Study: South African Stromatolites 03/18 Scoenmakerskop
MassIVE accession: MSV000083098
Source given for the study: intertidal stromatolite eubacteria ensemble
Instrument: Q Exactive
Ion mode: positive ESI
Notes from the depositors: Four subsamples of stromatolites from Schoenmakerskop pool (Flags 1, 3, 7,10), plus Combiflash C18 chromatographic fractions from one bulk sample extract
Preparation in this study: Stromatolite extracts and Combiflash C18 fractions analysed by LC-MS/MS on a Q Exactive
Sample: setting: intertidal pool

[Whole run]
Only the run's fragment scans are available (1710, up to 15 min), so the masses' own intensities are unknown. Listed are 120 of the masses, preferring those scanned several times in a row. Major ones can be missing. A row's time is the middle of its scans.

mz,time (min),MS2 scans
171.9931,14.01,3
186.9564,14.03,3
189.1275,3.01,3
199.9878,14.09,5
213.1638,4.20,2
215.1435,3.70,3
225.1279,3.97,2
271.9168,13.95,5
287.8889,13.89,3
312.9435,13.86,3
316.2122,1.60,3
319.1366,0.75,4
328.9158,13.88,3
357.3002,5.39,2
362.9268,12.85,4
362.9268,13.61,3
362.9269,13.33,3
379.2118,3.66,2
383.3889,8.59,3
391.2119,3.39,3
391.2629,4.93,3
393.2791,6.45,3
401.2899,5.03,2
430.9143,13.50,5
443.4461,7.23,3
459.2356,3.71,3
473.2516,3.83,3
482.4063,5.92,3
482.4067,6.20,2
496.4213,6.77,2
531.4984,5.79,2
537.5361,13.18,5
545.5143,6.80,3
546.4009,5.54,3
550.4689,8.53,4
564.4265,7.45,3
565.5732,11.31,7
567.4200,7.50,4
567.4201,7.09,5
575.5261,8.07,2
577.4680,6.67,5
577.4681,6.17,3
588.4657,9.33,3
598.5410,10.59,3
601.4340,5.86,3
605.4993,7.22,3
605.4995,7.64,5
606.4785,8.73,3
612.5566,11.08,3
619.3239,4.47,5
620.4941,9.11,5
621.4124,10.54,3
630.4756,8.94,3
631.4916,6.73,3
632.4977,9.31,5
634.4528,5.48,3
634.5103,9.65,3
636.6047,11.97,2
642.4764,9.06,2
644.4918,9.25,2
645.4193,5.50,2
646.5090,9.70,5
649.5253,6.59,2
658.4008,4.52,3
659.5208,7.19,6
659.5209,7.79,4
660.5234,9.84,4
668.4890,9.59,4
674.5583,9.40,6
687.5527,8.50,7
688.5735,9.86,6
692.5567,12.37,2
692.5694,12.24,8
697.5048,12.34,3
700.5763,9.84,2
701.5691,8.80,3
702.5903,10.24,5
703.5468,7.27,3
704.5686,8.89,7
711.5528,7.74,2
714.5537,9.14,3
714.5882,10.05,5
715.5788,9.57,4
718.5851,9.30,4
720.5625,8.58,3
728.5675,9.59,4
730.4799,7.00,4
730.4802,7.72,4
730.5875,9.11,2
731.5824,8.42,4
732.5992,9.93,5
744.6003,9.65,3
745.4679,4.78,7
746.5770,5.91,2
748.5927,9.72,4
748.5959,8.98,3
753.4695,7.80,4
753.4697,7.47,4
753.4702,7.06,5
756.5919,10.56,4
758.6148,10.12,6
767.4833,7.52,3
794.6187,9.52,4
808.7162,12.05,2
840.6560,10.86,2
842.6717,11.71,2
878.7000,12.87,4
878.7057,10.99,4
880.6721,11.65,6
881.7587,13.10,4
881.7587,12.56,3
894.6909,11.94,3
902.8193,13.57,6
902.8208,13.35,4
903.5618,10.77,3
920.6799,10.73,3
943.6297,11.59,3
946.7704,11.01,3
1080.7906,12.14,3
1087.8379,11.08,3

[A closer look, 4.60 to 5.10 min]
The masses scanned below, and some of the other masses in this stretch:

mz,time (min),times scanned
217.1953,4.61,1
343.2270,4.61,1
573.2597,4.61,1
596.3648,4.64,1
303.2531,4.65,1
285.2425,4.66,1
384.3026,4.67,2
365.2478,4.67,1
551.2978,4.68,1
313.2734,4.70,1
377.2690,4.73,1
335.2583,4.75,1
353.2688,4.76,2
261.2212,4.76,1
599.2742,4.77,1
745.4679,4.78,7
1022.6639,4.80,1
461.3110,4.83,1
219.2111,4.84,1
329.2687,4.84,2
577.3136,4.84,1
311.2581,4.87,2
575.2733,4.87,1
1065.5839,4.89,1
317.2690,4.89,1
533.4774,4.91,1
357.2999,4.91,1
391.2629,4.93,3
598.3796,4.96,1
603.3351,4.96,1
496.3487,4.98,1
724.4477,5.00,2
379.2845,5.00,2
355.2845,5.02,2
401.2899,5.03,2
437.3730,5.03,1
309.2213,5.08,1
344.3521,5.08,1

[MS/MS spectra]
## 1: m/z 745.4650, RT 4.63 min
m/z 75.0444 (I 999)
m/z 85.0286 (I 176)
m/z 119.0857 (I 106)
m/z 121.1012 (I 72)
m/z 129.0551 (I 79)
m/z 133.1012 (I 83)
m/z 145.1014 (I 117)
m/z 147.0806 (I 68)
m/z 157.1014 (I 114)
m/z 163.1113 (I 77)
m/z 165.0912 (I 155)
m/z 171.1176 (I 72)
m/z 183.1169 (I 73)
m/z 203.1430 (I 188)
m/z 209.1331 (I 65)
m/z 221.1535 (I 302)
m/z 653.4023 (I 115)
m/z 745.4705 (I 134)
Best ion formula, uncertain: C46H65O8+.
Assigned peaks: m/z 745.4705 C46H65O8+ (precursor); m/z 653.4023 C39H57O8+ loss of C7H8; m/z 221.1535 C14H21O2+; m/z 209.1331 C16H17+; m/z 203.1430 C14H19O+; m/z 183.1169 C14H15+; m/z 171.1176 C13H15+; m/z 165.0912 C10H13O2+; m/z 163.1113 C11H15O+; m/z 157.1014 C12H13+; m/z 147.0806 C10H11O+; m/z 145.1014 C11H13+; m/z 133.1012 C10H13+; m/z 129.0551 C6H9O3+; m/z 119.0857 C9H11+; m/z 85.0286 C4H5O2+; m/z 75.0444 C3H7O2+

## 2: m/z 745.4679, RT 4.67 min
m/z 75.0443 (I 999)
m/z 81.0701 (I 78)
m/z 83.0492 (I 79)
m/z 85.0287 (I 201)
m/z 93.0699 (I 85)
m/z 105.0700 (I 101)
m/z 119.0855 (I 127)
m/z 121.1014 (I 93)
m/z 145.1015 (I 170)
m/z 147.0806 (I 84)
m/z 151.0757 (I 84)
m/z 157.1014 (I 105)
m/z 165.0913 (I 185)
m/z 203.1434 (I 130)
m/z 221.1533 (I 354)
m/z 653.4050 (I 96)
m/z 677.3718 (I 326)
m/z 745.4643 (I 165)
Best ion formula, uncertain: C46H65O8+.
Assigned peaks: m/z 745.4643 C46H65O8+ (precursor); m/z 653.4050 C39H57O8+ loss of C7H8; m/z 221.1533 C14H21O2+; m/z 203.1434 C14H19O+; m/z 165.0913 C10H13O2+; m/z 157.1014 C12H13+; m/z 151.0757 C9H11O2+; m/z 147.0806 C10H11O+; m/z 145.1015 C11H13+; m/z 119.0855 C9H11+; m/z 105.0700 C8H9+; m/z 93.0699 C7H9+; m/z 85.0287 C4H5O2+; m/z 83.0492 C5H7O+; m/z 81.0701 C6H9+; m/z 75.0443 C3H7O2+

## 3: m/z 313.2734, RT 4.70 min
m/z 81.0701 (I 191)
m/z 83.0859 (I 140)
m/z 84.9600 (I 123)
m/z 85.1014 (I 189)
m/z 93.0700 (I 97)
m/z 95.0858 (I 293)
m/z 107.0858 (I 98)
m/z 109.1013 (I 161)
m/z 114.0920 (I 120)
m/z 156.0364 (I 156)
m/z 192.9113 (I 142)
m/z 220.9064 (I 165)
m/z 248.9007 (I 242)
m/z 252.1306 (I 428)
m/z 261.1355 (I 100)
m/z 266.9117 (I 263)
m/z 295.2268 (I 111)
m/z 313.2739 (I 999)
Best ion formula, uncertain: C19H37O3+.

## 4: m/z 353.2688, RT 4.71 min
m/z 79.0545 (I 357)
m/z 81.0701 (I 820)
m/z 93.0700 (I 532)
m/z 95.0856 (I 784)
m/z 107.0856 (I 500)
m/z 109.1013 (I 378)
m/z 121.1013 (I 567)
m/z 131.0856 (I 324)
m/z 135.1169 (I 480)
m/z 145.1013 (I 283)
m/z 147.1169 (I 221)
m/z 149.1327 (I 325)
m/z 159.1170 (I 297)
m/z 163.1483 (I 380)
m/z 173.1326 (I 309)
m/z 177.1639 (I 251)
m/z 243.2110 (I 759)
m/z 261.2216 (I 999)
The ion is C21H37O4+. Likely class: Fatty Acyls.
Assigned peaks: m/z 261.2216 C18H29O+ loss of C3H8O3; m/z 243.2110 C18H27+; m/z 177.1639 C13H21+; m/z 173.1326 C13H17+; m/z 163.1483 C12H19+; m/z 159.1170 C12H15+; m/z 149.1327 C11H17+; m/z 147.1169 C11H15+; m/z 145.1013 C11H13+; m/z 135.1169 C10H15+; m/z 131.0856 C10H11+; m/z 109.1013 C8H13+; m/z 107.0856 C8H11+; m/z 95.0856 C7H11+; m/z 93.0700 C7H9+; m/z 81.0701 C6H9+; m/z 79.0545 C6H7+

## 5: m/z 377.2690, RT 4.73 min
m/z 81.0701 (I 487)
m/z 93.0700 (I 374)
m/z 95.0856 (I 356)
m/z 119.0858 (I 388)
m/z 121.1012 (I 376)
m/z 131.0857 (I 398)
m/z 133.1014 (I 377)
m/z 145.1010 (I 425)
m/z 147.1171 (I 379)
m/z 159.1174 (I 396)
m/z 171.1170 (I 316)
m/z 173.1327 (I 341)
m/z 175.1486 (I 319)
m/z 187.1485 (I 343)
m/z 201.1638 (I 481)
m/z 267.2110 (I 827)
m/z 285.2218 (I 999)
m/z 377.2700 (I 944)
The ion is C23H37O4+.
Assigned peaks: m/z 377.2700 C23H37O4+ (precursor); m/z 285.2218 C20H29O+ loss of C3H8O3; m/z 267.2110 C20H27+; m/z 201.1638 C15H21+; m/z 187.1485 C14H19+; m/z 175.1486 C13H19+; m/z 173.1327 C13H17+; m/z 171.1170 C13H15+; m/z 159.1174 C12H15+; m/z 147.1171 C11H15+; m/z 145.1010 C11H13+; m/z 133.1014 C10H13+; m/z 131.0857 C10H11+; m/z 119.0858 C9H11+; m/z 95.0856 C7H11+; m/z 93.0700 C7H9+; m/z 81.0701 C6H9+

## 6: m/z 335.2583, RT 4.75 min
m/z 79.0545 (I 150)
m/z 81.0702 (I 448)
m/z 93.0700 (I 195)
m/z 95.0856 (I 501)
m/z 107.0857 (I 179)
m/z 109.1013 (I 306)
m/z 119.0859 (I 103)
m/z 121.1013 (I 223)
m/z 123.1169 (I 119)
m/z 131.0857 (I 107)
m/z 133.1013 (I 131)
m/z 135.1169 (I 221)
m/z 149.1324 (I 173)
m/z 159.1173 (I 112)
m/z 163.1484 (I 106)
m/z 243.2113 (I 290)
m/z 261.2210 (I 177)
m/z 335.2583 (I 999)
The ion is C21H35O3+.
Assigned peaks: m/z 335.2583 C21H35O3+ (precursor); m/z 261.2210 C18H29O+ loss of C3H6O2; m/z 243.2113 C18H27+ loss of C3H8O3; m/z 163.1484 C12H19+; m/z 159.1173 C12H15+; m/z 149.1324 C11H17+; m/z 135.1169 C10H15+; m/z 133.1013 C10H13+; m/z 131.0857 C10H11+; m/z 123.1169 C9H15+; m/z 119.0859 C9H11+; m/z 109.1013 C8H13+; m/z 107.0857 C8H11+; m/z 95.0856 C7H11+; m/z 93.0700 C7H9+; m/z 81.0702 C6H9+; m/z 79.0545 C6H7+

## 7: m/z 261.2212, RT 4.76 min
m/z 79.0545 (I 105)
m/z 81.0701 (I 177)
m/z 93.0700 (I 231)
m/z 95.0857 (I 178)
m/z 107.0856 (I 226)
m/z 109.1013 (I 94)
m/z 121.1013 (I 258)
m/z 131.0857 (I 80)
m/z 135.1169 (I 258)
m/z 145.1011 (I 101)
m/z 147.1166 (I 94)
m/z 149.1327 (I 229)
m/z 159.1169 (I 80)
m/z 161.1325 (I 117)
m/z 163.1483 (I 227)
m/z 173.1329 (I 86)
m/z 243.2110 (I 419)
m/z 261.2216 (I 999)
The ion is C18H29O+.
Assigned peaks: m/z 261.2216 C18H29O+ (precursor); m/z 243.2110 C18H27+ loss of H2O; m/z 173.1329 C13H17+ loss of C5H12O; m/z 163.1483 C12H19+ loss of C6H10O; m/z 161.1325 C12H17+; m/z 159.1169 C12H15+; m/z 149.1327 C11H17+; m/z 147.1166 C11H15+; m/z 145.1011 C11H13+; m/z 135.1169 C10H15+; m/z 131.0857 C10H11+; m/z 109.1013 C8H13+; m/z 107.0856 C8H11+; m/z 95.0857 C7H11+; m/z 93.0700 C7H9+; m/z 81.0701 C6H9+; m/z 79.0545 C6H7+

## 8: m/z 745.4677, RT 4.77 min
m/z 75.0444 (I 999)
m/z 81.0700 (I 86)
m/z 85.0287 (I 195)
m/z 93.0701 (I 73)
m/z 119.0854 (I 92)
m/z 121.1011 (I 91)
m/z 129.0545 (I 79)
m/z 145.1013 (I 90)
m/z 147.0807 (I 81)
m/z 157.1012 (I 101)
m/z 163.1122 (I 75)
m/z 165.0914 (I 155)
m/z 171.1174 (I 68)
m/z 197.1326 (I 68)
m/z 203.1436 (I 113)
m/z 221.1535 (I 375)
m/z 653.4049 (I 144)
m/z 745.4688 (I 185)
Best ion formula, uncertain: C46H65O8+.
Assigned peaks: m/z 745.4688 C46H65O8+ (precursor); m/z 653.4049 C39H57O8+ loss of C7H8; m/z 221.1535 C14H21O2+; m/z 203.1436 C14H19O+; m/z 197.1326 C15H17+; m/z 171.1174 C13H15+; m/z 165.0914 C10H13O2+; m/z 163.1122 C11H15O+; m/z 157.1012 C12H13+; m/z 147.0807 C10H11O+; m/z 145.1013 C11H13+; m/z 129.0545 C6H9O3+; m/z 119.0854 C9H11+; m/z 93.0701 C7H9+; m/z 85.0287 C4H5O2+; m/z 81.0700 C6H9+; m/z 75.0444 C3H7O2+

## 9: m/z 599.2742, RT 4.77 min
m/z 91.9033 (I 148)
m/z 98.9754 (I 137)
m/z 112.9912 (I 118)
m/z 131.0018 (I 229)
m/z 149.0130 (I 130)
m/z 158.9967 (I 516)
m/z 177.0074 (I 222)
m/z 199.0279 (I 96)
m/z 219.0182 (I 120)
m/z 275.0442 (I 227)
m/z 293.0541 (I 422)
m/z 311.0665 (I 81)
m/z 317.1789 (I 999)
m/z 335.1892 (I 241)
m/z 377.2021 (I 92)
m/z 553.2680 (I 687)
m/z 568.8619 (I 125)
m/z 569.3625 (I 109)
Losses from the precursor: CH2O2 to 553.2680. Candidate ion formulas, none certain: C26H49O11P2+ 0.10.

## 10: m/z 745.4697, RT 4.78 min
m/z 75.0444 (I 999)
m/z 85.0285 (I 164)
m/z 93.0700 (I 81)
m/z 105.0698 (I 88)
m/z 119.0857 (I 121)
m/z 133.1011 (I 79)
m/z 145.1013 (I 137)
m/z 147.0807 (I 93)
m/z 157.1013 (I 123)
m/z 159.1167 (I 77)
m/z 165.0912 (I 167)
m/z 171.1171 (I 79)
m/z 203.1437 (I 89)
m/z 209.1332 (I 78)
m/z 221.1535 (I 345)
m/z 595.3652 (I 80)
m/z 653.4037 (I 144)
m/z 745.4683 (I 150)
Best ion formula, uncertain: C46H65O8+.
Assigned peaks: m/z 745.4683 C46H65O8+ (precursor); m/z 653.4037 C39H57O8+ loss of C7H8; m/z 595.3652 C36H51O7+; m/z 221.1535 C14H21O2+; m/z 209.1332 C16H17+; m/z 203.1437 C14H19O+; m/z 171.1171 C13H15+; m/z 165.0912 C10H13O2+; m/z 159.1167 C12H15+; m/z 157.1013 C12H13+; m/z 147.0807 C10H11O+; m/z 145.1013 C11H13+; m/z 133.1011 C10H13+; m/z 119.0857 C9H11+; m/z 105.0698 C8H9+; m/z 93.0700 C7H9+; m/z 85.0285 C4H5O2+; m/z 75.0444 C3H7O2+

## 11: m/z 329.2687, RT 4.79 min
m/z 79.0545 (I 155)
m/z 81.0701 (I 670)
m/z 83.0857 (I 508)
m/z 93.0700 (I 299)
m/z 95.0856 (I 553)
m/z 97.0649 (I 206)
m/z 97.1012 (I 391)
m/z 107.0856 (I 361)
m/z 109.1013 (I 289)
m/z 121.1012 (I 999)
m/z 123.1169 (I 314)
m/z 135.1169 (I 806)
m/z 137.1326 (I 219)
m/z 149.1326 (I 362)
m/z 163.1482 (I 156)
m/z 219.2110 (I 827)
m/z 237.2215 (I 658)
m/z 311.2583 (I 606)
The ion is C19H37O4+.
Assigned peaks: m/z 311.2583 C19H35O3+ loss of H2O; m/z 237.2215 C16H29O+ loss of C3H8O3; m/z 219.2110 C16H27+; m/z 163.1482 C12H19+; m/z 149.1326 C11H17+; m/z 137.1326 C10H17+; m/z 135.1169 C10H15+; m/z 123.1169 C9H15+; m/z 109.1013 C8H13+; m/z 107.0856 C8H11+; m/z 97.1012 C7H13+; m/z 97.0649 C6H9O+; m/z 95.0856 C7H11+; m/z 93.0700 C7H9+; m/z 83.0857 C6H11+; m/z 81.0701 C6H9+; m/z 79.0545 C6H7+

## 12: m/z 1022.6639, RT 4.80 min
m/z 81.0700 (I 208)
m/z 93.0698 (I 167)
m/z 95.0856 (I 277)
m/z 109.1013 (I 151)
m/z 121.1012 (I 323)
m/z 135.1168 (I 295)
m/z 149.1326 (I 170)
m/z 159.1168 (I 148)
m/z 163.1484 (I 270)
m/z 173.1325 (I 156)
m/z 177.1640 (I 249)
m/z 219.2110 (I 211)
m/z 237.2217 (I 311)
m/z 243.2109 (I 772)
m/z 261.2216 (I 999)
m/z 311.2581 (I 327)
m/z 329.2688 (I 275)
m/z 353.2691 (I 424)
Low-mass fragments fit 173.1325 C13H17+, 163.1484 C12H19+, 159.1168 C12H15+, 149.1326 C11H17+, 135.1168 C10H15+, 109.1013 C8H13+, 95.0856 C7H11+, 93.0698 C7H9+, 81.0700 C6H9+.

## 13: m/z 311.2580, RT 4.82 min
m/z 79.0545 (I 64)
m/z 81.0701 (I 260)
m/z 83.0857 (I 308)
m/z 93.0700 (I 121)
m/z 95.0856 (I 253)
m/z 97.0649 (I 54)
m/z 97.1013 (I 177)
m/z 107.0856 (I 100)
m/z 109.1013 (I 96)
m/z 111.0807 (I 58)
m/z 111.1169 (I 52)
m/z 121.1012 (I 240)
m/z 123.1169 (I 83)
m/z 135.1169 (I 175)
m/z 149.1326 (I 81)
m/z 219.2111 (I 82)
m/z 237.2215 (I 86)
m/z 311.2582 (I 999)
The ion is C19H35O3+.
Assigned peaks: m/z 311.2582 C19H35O3+ (precursor); m/z 237.2215 C16H29O+ loss of C3H6O2; m/z 219.2111 C16H27+ loss of C3H8O3; m/z 149.1326 C11H17+; m/z 135.1169 C10H15+; m/z 123.1169 C9H15+; m/z 111.1169 C8H15+; m/z 111.0807 C7H11O+; m/z 109.1013 C8H13+; m/z 107.0856 C8H11+; m/z 97.1013 C7H13+; m/z 97.0649 C6H9O+; m/z 95.0856 C7H11+; m/z 93.0700 C7H9+; m/z 83.0857 C6H11+; m/z 81.0701 C6H9+; m/z 79.0545 C6H7+

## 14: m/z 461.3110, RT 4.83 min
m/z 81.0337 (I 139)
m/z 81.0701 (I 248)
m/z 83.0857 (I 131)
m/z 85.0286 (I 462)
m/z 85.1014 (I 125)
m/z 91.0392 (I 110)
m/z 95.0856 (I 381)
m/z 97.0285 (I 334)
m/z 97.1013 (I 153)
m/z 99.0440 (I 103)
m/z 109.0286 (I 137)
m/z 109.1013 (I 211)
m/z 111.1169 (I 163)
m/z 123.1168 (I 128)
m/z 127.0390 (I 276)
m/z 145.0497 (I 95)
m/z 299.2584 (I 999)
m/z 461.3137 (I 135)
Losses from the precursor: C6H10O5 to 299.2584. Candidate ion formulas, none certain: C24H45O8+ 0.90. If right, neutral C24H44O8, [M+H]+. If C24H45O8+: peaks explained: 299.2584 C18H35O3+, 145.0497 C6H9O4+, 127.0390 C6H7O3+, 123.1168 C9H15+, 111.1169 C8H15+, 109.1013 C8H13+, 109.0286 C6H5O2+, 99.0440 C5H7O2+, 97.1013 C7H13+, 97.0285 C5H5O2+, 95.0856 C7H11+, 91.0392 C3H7O3+, 85.1014 C6H13+, 85.0286 C4H5O2+, 83.0857 C6H11+, 81.0701 C6H9+, 81.0337 C5H5O+.

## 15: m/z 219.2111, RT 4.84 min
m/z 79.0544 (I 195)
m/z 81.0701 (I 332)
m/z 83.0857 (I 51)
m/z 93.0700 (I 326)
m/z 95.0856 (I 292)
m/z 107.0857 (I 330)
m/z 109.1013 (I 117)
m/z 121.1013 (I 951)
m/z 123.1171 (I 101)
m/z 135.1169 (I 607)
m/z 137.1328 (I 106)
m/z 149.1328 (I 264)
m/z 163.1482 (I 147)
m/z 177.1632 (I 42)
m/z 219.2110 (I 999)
The ion is C16H27+. Possibly formed in the source.
Assigned peaks: m/z 219.2110 C16H27+ (precursor); m/z 177.1632 C13H21+ loss of C3H6; m/z 163.1482 C12H19+ loss of C4H8; m/z 149.1328 C11H17+ loss of C5H10; m/z 137.1328 C10H17+ loss of C6H10; m/z 135.1169 C10H15+ loss of C6H12; m/z 123.1171 C9H15+ loss of C7H12; m/z 109.1013 C8H13+; m/z 107.0857 C8H11+; m/z 95.0856 C7H11+; m/z 93.0700 C7H9+; m/z 83.0857 C6H11+; m/z 81.0701 C6H9+; m/z 79.0544 C6H7+

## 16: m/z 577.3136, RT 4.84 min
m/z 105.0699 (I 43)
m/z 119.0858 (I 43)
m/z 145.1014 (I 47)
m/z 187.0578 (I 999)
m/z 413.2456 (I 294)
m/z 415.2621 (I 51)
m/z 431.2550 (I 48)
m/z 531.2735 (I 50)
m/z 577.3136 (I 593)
Ion C33H46NaO7+, likely [M+Na]+ of C33H46O7; structure open.
Assigned peaks: m/z 577.3136 C33H46NaO7+ (precursor); m/z 531.2735 C31H40NaO6+ loss of C2H6O; m/z 431.2550 C27H36NaO3+; m/z 415.2621 C27H36NaO2+; m/z 413.2456 C27H34NaO2+; m/z 187.0578 C6H12NaO5+; m/z 145.1014 C11H13+; m/z 119.0858 C9H11+; m/z 105.0699 C8H9+

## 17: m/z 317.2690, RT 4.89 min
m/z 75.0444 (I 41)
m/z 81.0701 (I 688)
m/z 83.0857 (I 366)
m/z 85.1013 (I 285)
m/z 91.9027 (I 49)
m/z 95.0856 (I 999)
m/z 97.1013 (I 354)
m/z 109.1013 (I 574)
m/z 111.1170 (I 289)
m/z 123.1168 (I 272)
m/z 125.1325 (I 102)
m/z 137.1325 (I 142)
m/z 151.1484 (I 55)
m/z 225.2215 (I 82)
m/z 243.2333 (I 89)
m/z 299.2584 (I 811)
Lipid MG 15:0 (C18H36O4, [M+H]+); chains and positions are not fixed.
Assigned peaks: m/z 299.2584 C18H35O3+ loss of H2O; m/z 243.2333 C15H31O2+ loss of C3H6O2; m/z 225.2215 C15H29O+ loss of C3H8O3; m/z 151.1484 C11H19+; m/z 137.1325 C10H17+; m/z 125.1325 C9H17+; m/z 123.1168 C9H15+; m/z 111.1170 C8H15+; m/z 109.1013 C8H13+; m/z 97.1013 C7H13+; m/z 95.0856 C7H11+; m/z 85.1013 C6H13+; m/z 83.0857 C6H11+; m/z 81.0701 C6H9+; m/z 75.0444 C3H7O2+

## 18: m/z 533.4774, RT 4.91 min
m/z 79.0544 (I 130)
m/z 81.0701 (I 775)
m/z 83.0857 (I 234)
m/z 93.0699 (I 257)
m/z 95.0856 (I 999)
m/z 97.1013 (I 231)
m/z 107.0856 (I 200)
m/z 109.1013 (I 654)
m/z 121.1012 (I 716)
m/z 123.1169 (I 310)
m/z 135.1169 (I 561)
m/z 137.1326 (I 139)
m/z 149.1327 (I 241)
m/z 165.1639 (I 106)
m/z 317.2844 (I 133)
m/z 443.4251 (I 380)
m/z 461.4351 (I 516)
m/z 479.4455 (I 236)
Ion C31H65O6+, likely [M+H]+ of C31H64O6; structure open.
Assigned peaks: m/z 479.4455 C31H59O3+ loss of 3 H2O; m/z 461.4351 C31H57O2+; m/z 443.4251 C31H55O+; m/z 165.1639 C12H21+; m/z 149.1327 C11H17+; m/z 137.1326 C10H17+; m/z 135.1169 C10H15+; m/z 123.1169 C9H15+; m/z 109.1013 C8H13+; m/z 107.0856 C8H11+; m/z 97.1013 C7H13+; m/z 95.0856 C7H11+; m/z 93.0699 C7H9+; m/z 83.0857 C6H11+; m/z 81.0701 C6H9+; m/z 79.0544 C6H7+

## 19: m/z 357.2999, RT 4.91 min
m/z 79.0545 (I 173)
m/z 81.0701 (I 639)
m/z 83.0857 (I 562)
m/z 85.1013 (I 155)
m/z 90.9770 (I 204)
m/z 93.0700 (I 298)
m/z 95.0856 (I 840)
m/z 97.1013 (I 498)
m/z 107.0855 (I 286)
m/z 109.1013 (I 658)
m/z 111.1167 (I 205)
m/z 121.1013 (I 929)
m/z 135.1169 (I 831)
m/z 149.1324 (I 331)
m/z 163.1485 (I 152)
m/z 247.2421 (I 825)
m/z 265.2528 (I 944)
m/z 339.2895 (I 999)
MG 18:1, C21H40O4, [M+H]+ (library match).
Assigned peaks: m/z 339.2895 C21H39O3+ loss of H2O; m/z 265.2528 C18H33O+ loss of C3H8O3; m/z 247.2421 C18H31+; m/z 163.1485 C12H19+; m/z 149.1324 C11H17+; m/z 135.1169 C10H15+; m/z 111.1167 C8H15+; m/z 109.1013 C8H13+; m/z 107.0855 C8H11+; m/z 97.1013 C7H13+; m/z 95.0856 C7H11+; m/z 93.0700 C7H9+; m/z 85.1013 C6H13+; m/z 83.0857 C6H11+; m/z 81.0701 C6H9+

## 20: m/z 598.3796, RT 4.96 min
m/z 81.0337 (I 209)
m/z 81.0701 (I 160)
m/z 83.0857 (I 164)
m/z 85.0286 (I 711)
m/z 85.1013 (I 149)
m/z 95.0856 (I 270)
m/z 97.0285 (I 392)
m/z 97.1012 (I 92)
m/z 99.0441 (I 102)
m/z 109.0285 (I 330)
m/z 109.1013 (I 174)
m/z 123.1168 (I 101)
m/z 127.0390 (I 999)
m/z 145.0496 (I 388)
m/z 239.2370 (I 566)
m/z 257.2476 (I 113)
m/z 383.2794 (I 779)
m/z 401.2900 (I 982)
Ion C28H56NO12+, likely [M+NH4]+ of C28H52O12; structure open.
Assigned peaks: m/z 401.2900 C22H41O6+; m/z 257.2476 C16H33O2+; m/z 239.2370 C16H31O+; m/z 145.0496 C6H9O4+; m/z 127.0390 C6H7O3+; m/z 123.1168 C9H15+; m/z 109.1013 C8H13+; m/z 109.0285 C6H5O2+; m/z 99.0441 C5H7O2+; m/z 97.1012 C7H13+; m/z 97.0285 C5H5O2+; m/z 95.0856 C7H11+; m/z 85.1013 C6H13+; m/z 85.0286 C4H5O2+; m/z 83.0857 C6H11+; m/z 81.0701 C6H9+; m/z 81.0337 C5H5O+

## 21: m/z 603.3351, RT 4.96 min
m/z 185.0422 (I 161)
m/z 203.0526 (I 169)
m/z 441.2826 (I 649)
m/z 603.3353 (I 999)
Elutes with scan 20, and together they fit one molecule, C28H52O12, as [M+NH4]+ there and [M+Na]+ here. That would make the ion C28H52NaO12+.
Assigned peaks: m/z 603.3353 C28H52NaO12+ (precursor); m/z 441.2826 C22H42NaO7+; m/z 203.0526 C6H12NaO6+; m/z 185.0422 C6H10NaO5+

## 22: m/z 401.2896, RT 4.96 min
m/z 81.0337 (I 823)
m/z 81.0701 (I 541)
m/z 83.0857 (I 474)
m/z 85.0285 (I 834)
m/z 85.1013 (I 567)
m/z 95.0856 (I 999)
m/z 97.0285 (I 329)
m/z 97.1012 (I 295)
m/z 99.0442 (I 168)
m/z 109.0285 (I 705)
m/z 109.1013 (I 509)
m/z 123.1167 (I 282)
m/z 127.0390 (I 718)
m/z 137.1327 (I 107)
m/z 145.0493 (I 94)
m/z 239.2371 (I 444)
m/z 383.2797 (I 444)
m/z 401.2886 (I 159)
The ion is C22H41O6+.
Assigned peaks: m/z 401.2886 C22H41O6+ (precursor); m/z 383.2797 C22H39O5+ loss of H2O; m/z 239.2371 C16H31O+; m/z 145.0493 C6H9O4+; m/z 137.1327 C10H17+; m/z 127.0390 C6H7O3+; m/z 123.1167 C9H15+; m/z 109.1013 C8H13+; m/z 109.0285 C6H5O2+; m/z 99.0442 C5H7O2+; m/z 97.1012 C7H13+; m/z 97.0285 C5H5O2+; m/z 95.0856 C7H11+; m/z 85.1013 C6H13+; m/z 85.0285 C4H5O2+; m/z 83.0857 C6H11+; m/z 81.0701 C6H9+; m/z 81.0337 C5H5O+

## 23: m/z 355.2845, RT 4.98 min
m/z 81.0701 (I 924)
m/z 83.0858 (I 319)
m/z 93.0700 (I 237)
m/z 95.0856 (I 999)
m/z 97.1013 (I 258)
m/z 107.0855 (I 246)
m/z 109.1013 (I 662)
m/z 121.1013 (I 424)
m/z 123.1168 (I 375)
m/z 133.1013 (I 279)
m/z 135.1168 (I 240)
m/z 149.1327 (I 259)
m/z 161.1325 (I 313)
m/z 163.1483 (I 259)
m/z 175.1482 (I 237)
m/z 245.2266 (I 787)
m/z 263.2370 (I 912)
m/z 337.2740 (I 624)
Ion C21H39O4+, likely [M+H]+ of C21H38O4; structure open.
Assigned peaks: m/z 337.2740 C21H37O3+ loss of H2O; m/z 263.2370 C18H31O+ loss of C3H8O3; m/z 245.2266 C18H29+; m/z 175.1482 C13H19+; m/z 163.1483 C12H19+; m/z 161.1325 C12H17+; m/z 149.1327 C11H17+; m/z 135.1168 C10H15+; m/z 133.1013 C10H13+; m/z 123.1168 C9H15+; m/z 109.1013 C8H13+; m/z 107.0855 C8H11+; m/z 97.1013 C7H13+; m/z 95.0856 C7H11+; m/z 93.0700 C7H9+; m/z 83.0858 C6H11+; m/z 81.0701 C6H9+

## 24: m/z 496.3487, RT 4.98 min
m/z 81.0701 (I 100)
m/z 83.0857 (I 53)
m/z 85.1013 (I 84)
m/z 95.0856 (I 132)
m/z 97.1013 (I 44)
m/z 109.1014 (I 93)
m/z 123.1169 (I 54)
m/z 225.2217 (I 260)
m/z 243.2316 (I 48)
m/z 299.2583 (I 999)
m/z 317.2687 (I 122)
Probably MGMG 15:0, C24H46O9, as [M+NH4]+. A better scan would help confirm this.
Assigned peaks: m/z 317.2687 C18H37O4+; m/z 299.2583 C18H35O3+; m/z 243.2316 C15H31O2+; m/z 225.2217 C15H29O+; m/z 123.1169 C9H15+; m/z 109.1014 C8H13+; m/z 97.1013 C7H13+; m/z 95.0856 C7H11+; m/z 85.1013 C6H13+; m/z 83.0857 C6H11+; m/z 81.0701 C6H9+

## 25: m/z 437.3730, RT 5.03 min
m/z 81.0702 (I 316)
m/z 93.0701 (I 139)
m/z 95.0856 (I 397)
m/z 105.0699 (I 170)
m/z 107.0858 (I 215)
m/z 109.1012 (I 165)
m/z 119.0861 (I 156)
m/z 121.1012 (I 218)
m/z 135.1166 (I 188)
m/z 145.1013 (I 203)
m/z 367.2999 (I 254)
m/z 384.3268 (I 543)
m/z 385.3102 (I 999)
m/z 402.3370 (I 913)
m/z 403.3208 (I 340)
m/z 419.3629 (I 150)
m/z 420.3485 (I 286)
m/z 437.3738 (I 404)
Best ion formula, uncertain: C26H49N2O3+. A better scan would help confirm this.
Assigned peaks: m/z 437.3738 C26H49N2O3+ (precursor); m/z 420.3485 C26H46NO3+ loss of NH3; m/z 419.3629 C26H47N2O2+ loss of H2O; m/z 402.3370 C26H44NO2+ loss of H2O + NH3; m/z 384.3268 C26H42NO+ loss of 2 H2O + NH3; m/z 145.1013 C11H13+; m/z 135.1166 C10H15+; m/z 119.0861 C9H11+; m/z 109.1012 C8H13+; m/z 107.0858 C8H11+; m/z 105.0699 C8H9+; m/z 95.0856 C7H11+; m/z 93.0701 C7H9+; m/z 81.0702 C6H9+

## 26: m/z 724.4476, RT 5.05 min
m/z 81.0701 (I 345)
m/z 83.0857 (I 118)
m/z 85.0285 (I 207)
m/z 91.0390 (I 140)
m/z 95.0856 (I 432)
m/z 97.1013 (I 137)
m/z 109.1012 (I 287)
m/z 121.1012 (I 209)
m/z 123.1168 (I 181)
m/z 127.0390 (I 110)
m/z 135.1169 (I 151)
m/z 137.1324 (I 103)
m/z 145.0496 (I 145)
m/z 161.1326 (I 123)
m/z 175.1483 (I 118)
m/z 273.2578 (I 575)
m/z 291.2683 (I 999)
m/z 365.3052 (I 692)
Low-mass fragments fit 161.1326 C12H17+, 137.1324 C10H17+, 135.1169 C10H15+, 127.0390 C6H7O3+, 123.1168 C9H15+, 109.1012 C8H13+, 97.1013 C7H13+, 95.0856 C7H11+, 91.0390 C3H7O3+, 85.0285 C4H5O2+, 83.0857 C6H11+, 81.0701 C6H9+. Candidate ion formulas, none certain: C35H66NO14+ 0.49.

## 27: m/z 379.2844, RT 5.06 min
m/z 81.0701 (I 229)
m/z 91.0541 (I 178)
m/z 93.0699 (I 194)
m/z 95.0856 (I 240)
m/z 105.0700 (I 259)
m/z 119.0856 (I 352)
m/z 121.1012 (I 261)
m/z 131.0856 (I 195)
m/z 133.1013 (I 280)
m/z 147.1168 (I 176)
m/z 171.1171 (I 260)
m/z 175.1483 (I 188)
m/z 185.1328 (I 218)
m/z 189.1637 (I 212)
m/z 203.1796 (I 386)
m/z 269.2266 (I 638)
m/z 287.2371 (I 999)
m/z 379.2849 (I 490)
The ion is C23H39O4+.
Assigned peaks: m/z 379.2849 C23H39O4+ (precursor); m/z 287.2371 C20H31O+ loss of C3H8O3; m/z 269.2266 C20H29+; m/z 203.1796 C15H23+; m/z 189.1637 C14H21+; m/z 185.1328 C14H17+; m/z 175.1483 C13H19+; m/z 171.1171 C13H15+; m/z 147.1168 C11H15+; m/z 133.1013 C10H13+; m/z 131.0856 C10H11+; m/z 119.0856 C9H11+; m/z 105.0700 C8H9+; m/z 95.0856 C7H11+; m/z 93.0699 C7H9+; m/z 91.0541 C7H7+; m/z 81.0701 C6H9+

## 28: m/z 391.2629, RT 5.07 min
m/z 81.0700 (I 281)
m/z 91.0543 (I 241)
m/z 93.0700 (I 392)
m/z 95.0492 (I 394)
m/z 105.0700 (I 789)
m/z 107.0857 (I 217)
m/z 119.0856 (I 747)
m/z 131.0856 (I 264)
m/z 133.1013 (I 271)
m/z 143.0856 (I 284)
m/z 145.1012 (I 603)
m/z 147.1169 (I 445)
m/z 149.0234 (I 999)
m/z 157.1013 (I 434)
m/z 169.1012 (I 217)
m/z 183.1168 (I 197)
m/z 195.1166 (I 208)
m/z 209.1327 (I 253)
Best ion formula, uncertain: C27H35O2+. A better scan would help confirm this.
Assigned peaks: m/z 209.1327 C16H17+; m/z 195.1166 C15H15+; m/z 183.1168 C14H15+; m/z 169.1012 C13H13+; m/z 157.1013 C12H13+; m/z 147.1169 C11H15+; m/z 145.1012 C11H13+; m/z 143.0856 C11H11+; m/z 133.1013 C10H13+; m/z 131.0856 C10H11+; m/z 119.0856 C9H11+; m/z 107.0857 C8H11+; m/z 105.0700 C8H9+; m/z 95.0492 C6H7O+; m/z 93.0700 C7H9+; m/z 91.0543 C7H7+; m/z 81.0700 C6H9+

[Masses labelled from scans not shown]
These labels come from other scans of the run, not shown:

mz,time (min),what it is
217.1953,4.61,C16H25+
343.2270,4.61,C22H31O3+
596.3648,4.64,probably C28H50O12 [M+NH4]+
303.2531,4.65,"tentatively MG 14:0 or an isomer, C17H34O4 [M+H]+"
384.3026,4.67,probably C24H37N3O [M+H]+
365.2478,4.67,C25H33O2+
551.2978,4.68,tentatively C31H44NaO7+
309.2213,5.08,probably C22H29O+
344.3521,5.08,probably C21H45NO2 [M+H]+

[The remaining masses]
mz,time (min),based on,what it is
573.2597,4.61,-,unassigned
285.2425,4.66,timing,probably [M+H-H2O]+ of the molecule that gives 303.2531 (tentatively MG 14:0 or an isomer)
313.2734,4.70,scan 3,tentatively C19H37O3+
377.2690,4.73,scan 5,C23H37O4+
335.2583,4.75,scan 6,C21H35O3+
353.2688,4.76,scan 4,C21H37O4+
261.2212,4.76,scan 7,C18H29O+
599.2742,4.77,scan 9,unassigned
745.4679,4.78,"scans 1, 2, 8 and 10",tentatively C46H65O8+
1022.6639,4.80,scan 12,unassigned
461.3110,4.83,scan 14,unassigned
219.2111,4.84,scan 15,C16H27+
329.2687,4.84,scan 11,C19H37O4+
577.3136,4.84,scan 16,probably C33H46O7 [M+Na]+
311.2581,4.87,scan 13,C19H35O3+
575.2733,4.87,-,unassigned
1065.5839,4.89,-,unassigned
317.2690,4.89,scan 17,"MG 15:0, C18H36O4 [M+H]+"
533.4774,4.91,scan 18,probably C31H64O6 [M+H]+
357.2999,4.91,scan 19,"putatively MG 18:1, C21H40O4 [M+H]+"
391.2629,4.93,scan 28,tentatively C27H35O2+
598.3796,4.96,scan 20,probably C28H52O12 [M+NH4]+
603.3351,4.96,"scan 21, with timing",probably [M+Na]+ of the molecule that gives 598.3796 (C28H52O12)
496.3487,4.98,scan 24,"likely MGMG 15:0, C24H46O9 [M+NH4]+"
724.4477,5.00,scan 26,unassigned
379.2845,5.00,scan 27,C23H39O4+
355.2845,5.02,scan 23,probably C21H38O4 [M+H]+
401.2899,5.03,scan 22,C22H41O6+
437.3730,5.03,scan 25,tentatively C26H49N2O3+

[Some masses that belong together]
- At 4.65 min, 2 masses probably come from one molecule, tentatively MG 14:0 or an isomer (C17H34O4): 303.2531 [M+H]+ and 285.2425 [M+H-H2O]+.
- At 4.96 min, 2 masses probably come from one molecule, C28H52O12: 598.3796 [M+NH4]+ and 603.3351 [M+Na]+.